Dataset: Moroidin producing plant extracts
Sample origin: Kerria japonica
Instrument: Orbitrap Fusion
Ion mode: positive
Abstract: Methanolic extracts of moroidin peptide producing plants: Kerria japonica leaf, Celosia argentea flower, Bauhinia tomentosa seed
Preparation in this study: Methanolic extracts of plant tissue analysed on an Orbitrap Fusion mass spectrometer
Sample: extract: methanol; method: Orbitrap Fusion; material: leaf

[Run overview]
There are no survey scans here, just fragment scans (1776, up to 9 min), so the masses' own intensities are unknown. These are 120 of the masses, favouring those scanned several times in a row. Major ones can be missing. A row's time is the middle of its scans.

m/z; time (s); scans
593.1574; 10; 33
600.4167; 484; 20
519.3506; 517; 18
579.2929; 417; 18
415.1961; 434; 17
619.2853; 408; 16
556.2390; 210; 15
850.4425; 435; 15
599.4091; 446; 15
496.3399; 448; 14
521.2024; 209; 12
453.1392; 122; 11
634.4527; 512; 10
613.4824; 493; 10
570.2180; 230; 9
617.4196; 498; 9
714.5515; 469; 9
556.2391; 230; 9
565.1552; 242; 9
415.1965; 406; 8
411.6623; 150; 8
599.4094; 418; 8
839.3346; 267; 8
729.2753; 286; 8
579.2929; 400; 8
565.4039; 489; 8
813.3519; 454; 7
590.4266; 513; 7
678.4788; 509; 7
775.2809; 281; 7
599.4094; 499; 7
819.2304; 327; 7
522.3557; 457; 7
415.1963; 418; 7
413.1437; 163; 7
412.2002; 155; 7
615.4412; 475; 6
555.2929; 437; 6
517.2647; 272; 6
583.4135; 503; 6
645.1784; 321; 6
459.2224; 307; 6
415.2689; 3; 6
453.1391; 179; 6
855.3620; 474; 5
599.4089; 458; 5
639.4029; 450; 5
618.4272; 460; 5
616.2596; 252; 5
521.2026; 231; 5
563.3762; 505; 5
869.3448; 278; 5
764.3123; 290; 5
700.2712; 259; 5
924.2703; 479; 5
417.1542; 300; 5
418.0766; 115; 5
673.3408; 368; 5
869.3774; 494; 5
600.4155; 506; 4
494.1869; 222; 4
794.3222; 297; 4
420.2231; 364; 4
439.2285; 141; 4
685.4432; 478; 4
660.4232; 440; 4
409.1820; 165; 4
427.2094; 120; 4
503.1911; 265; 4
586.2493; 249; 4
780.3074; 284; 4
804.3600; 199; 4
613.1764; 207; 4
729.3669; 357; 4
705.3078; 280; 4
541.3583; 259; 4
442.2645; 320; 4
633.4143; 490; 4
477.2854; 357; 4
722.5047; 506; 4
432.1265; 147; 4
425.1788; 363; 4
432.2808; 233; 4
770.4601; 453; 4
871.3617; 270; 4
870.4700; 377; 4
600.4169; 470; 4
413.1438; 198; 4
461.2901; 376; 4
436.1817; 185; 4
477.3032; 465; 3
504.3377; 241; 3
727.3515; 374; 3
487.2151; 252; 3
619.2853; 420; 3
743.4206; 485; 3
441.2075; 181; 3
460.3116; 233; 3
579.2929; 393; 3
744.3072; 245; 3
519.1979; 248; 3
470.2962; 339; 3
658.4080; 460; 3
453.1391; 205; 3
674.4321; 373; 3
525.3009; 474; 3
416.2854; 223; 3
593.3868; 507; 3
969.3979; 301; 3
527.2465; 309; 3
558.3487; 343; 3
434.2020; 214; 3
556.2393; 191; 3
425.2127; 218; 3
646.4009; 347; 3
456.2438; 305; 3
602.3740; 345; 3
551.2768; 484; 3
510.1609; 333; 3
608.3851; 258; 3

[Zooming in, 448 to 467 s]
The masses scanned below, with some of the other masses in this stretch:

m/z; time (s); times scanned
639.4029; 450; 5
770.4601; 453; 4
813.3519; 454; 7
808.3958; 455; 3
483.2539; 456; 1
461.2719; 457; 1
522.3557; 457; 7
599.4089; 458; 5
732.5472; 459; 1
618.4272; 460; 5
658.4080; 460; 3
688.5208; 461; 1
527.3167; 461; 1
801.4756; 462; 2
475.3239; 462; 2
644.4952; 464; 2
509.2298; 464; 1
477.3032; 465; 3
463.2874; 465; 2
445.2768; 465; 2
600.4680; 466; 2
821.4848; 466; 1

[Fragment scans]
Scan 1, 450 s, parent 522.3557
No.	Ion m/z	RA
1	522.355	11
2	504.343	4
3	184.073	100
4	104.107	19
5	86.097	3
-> Fragment formulas: 184.073 C5H15NO4P+, 104.107 C5H14NO+. The ion is C26H53NO7P+. Class: Glycerophospholipids.

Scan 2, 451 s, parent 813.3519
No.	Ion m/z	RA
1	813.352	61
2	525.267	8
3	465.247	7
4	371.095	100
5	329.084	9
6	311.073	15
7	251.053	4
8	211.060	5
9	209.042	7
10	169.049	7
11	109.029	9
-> Ion C37H58NaO18+, likely [M+Na]+ of C37H58O18; structure open.

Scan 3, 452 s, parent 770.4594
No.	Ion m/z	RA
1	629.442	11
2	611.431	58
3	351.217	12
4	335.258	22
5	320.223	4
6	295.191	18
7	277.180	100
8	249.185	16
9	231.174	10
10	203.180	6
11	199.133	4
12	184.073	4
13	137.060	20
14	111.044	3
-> Precursor loses C2H8NO4P to 629.442. By mass alone: 137.060 C8H9O2+.

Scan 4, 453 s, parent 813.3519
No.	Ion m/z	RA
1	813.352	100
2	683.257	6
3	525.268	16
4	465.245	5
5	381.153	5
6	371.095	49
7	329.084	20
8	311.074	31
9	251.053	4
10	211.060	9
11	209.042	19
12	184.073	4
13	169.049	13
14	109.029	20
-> Assigned product ions: 525.268 C25H42NaO10+, 371.095 C14H20NaO10+, 329.084 C12H18NaO9+, 311.074 C12H16NaO8+, 209.042 C8H10NaO5+, 109.029 C6H5O2+. Ion C37H58NaO18+, likely [M+Na]+ of C37H58O18; structure open.

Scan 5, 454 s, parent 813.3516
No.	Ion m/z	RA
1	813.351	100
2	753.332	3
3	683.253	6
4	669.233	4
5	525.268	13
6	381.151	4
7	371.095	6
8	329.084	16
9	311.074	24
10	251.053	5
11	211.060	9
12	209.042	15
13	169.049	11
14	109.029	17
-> Peaks explained: 329.084 C12H18NaO9+, 311.074 C12H16NaO8+, 109.029 C6H5O2+. Ion C37H58NaO18+, likely [M+Na]+ of C37H58O18; structure open.

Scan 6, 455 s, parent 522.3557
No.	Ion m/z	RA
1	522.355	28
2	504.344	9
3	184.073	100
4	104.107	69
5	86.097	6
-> Assigned product ions: 504.344 C26H51NO6P+, 184.073 C5H15NO4P+, 104.107 C5H14NO+, 86.097 C5H12N+. Level 3: LPC 18:1 | C26H52NO7P | [M+H]+.

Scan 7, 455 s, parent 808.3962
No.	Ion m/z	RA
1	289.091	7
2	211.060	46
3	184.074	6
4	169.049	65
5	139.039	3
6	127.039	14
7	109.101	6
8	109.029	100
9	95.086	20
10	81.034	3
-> Comes out with scan 2, and together they fit one molecule, C37H58O18, as [M+Na]+ there and [M+NH4]+ here. So this ion is probably C37H62NO18+.

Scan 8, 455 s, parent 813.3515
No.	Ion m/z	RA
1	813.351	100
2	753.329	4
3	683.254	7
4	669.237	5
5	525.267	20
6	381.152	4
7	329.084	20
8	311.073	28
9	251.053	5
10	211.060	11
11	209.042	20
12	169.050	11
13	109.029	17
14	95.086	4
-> Fragments: 525.267 C25H42NaO10+, 329.084 C12H18NaO9+, 311.073 C12H16NaO8+, 209.042 C8H10NaO5+, 169.050 C8H9O4+, 109.029 C6H5O2+. Ion C37H58NaO18+, likely [M+Na]+ of C37H58O18; structure open.

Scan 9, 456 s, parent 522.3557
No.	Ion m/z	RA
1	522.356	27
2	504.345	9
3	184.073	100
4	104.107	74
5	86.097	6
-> Fragment formulas: 184.073 C5H15NO4P+, 104.107 C5H14NO+. lysophosphatidylcholine; LPC 18:1; C26H52NO7P; [M+H]+.

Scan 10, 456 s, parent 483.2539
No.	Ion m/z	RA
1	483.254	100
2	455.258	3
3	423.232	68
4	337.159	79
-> Precursor loses C2H4O2 to 423.232. Ranked ion formulas (unconfirmed): C32H35O4+ 0.18.

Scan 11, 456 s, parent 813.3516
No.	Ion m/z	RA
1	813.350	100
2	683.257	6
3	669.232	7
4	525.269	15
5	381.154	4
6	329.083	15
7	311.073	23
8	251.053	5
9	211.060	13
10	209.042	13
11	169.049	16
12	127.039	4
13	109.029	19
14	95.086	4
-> Fragment formulas: 311.073 C12H16NaO8+, 169.049 C8H9O4+, 109.029 C6H5O2+. Ion C37H58NaO18+, likely [M+Na]+ of C37H58O18; structure open.

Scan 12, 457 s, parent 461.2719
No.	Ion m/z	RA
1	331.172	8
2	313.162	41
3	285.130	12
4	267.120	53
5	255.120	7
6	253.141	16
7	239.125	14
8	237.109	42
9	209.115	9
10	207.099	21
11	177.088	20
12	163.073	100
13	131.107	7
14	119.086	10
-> By mass alone: 131.107 C7H15O2+, 119.086 C9H11+.

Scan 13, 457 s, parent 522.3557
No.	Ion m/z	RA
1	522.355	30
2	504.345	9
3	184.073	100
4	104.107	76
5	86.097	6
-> Fragments: 504.345 C26H51NO6P+, 184.073 C5H15NO4P+, 104.107 C5H14NO+, 86.097 C5H12N+. lysophosphatidylcholine; LPC 18:1; C26H52NO7P; [M+H]+.

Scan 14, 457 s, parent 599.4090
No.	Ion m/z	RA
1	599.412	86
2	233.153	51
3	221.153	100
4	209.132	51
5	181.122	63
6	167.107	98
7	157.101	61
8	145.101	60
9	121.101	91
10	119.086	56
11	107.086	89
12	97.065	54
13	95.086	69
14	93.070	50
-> The ion is C40H55O4+. Class: Prenol lipids.

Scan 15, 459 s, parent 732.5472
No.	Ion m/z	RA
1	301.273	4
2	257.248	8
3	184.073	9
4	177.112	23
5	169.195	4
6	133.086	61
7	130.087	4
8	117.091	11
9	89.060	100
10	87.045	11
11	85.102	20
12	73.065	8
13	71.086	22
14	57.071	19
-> Assigned product ions: 133.086 C6H13O3+, 89.060 C4H9O2+. Tentatively CCCCCCCCCCCCOCCOCCOCCOCCOCCOCCOCCOCCOCCOCCOCCOCCO or a related isomer (C36H74O13, [M+NH4]+). Class: Organooxygen compounds.

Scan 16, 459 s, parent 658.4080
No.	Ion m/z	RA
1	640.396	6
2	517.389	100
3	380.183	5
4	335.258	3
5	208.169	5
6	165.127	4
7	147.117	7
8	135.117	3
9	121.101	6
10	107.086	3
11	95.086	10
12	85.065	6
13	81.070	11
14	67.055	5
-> Precursor loses C2H8NO4P to 517.389. Assigned ions: 517.389 C32H53O5+, 147.117 C11H15+, 121.101 C9H13+, 95.086 C7H11+, 85.065 C5H9O+, 81.070 C6H9+. Ion formula probably C34H61NO9P+.

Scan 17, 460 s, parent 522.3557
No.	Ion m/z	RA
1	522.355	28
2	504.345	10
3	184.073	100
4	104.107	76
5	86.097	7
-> Fragments: 504.345 C26H51NO6P+, 184.073 C5H15NO4P+, 104.107 C5H14NO+, 86.097 C5H12N+. Lipid: LPC 18:1 (C26H52NO7P, [M+H]+). Double-bond position and branching are not determined.

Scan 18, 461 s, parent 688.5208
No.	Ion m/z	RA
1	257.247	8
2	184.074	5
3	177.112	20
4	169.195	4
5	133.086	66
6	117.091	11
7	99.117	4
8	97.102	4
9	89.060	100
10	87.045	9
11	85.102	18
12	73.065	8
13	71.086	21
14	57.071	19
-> Fragment formulas: 177.112 C8H17O4+, 133.086 C6H13O3+, 89.060 C4H9O2+, 71.086 C5H11+. Tentatively CCCCCCCCCCCCOCCOCCOCCOCCOCCOCCOCCOCCOCCOCCOCCO or a related isomer (C34H70O12, [M+NH4]+). Class: Organooxygen compounds.

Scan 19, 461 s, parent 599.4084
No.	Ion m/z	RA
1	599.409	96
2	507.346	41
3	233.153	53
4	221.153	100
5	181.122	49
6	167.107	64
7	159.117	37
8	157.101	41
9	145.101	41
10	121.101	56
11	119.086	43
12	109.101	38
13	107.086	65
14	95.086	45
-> Fragment formulas: 221.153 C14H21O2+, 167.107 C10H15O2+, 121.101 C9H13+, 107.086 C8H11+. The ion is C40H55O4+. Class: Prenol lipids.

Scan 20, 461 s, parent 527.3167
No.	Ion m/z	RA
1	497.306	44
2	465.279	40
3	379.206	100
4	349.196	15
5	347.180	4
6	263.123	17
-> Precursor loses CH2O to 497.306.

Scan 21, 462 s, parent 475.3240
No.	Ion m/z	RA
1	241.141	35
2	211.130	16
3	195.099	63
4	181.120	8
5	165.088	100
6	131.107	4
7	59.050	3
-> Ranked ion formulas (unconfirmed): C23H48NaO8+ 0.50. If right, neutral C23H48O8, [M+Na]+. If C23H48NaO8+: fragments: 241.141 C11H22NaO4+, 211.130 C10H20NaO3+, 181.120 C9H18NaO2+, 131.107 C7H15O2+.

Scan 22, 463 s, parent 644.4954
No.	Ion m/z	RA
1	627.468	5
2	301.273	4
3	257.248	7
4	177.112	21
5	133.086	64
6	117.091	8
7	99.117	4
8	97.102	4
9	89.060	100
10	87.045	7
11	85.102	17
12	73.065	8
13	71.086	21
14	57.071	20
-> Fragments: 133.086 C6H13O3+, 89.060 C4H9O2+. Tentatively CCCCCCCCCCCCOCCOCCOCCOCCOCCOCCOCCOCCOCCOCCO or a related isomer (C32H66O11, [M+NH4]+). Class: Organooxygen compounds.

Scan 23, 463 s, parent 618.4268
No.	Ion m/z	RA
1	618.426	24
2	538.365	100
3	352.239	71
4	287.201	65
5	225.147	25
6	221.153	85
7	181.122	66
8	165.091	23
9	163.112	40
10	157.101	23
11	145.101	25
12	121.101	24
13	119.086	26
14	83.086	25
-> Ranked ion formulas (unconfirmed): C38H56N3O4+ 0.70. If right, neutral C38H55N3O4, [M+H]+. If C38H56N3O4+: peaks explained: 538.365 C32H48N3O4+, 352.239 C22H30N3O+, 221.153 C14H21O2+, 181.122 C11H17O2+.

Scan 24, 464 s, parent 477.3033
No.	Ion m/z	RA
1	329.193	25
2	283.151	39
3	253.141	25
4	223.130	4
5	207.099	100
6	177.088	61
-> No annotation.

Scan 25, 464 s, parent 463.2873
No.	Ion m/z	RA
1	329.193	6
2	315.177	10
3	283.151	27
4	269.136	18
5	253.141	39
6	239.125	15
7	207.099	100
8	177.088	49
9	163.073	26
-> Fragment formulas: 207.099 C8H11N6O+, 177.088 C7H9N6+. Ion formula probably C19H39N6O7+.

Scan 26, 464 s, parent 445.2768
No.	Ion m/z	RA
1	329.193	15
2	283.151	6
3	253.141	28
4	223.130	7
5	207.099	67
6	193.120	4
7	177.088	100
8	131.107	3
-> Assigned product ions: 329.193 C13H25N6O4+, 283.151 C11H19N6O3+, 207.099 C8H11N6O+, 193.120 C8H13N6+, 177.088 C7H9N6+. Ion formula probably C19H37N6O6+.

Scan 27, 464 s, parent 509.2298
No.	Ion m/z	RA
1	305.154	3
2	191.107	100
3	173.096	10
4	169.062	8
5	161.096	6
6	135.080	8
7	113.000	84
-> Peaks explained: 191.107 C12H15O2+, 173.096 C12H13O+, 113.000 CH6O4P+. Ion formula probably C26H38O8P+.

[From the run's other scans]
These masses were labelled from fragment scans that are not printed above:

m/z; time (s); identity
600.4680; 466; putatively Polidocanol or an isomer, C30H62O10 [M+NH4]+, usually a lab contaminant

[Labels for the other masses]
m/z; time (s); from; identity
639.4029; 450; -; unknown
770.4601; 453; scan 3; unknown
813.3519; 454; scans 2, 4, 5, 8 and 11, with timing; probably [M+Na]+ of the molecule that gives 808.3958 (C37H58O18)
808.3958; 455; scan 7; probably C37H58O18 [M+NH4]+
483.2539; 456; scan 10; unknown
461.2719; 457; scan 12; unknown
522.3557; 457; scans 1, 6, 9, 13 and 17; LPC 18:1, C26H52NO7P [M+H]+
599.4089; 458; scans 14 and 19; C40H55O4+
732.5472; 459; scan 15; tentatively CCCCCCCCCCCCOCCOCCOCCOCCOCCOCCOCCOCCOCCOCCOCCOCCO or an isomer, C36H74O13 [M+NH4]+, usually a lab contaminant
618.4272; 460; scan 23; unknown
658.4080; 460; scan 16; tentatively C34H61NO9P+
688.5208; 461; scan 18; tentatively CCCCCCCCCCCCOCCOCCOCCOCCOCCOCCOCCOCCOCCOCCOCCO or an isomer, C34H70O12 [M+NH4]+, usually a lab contaminant
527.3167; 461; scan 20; unknown
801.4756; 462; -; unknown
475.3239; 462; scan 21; unknown
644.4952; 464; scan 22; tentatively CCCCCCCCCCCCOCCOCCOCCOCCOCCOCCOCCOCCOCCOCCO or an isomer, C32H66O11 [M+NH4]+, usually a lab contaminant
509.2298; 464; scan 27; tentatively C26H38O8P+
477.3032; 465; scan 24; unknown
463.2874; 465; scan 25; tentatively C19H39N6O7+
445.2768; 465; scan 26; tentatively C19H37N6O6+
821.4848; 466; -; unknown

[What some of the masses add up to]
- At 455 s, 2 masses probably come from one molecule, C37H58O18: 808.3958 [M+NH4]+ and 813.3519 [M+Na]+.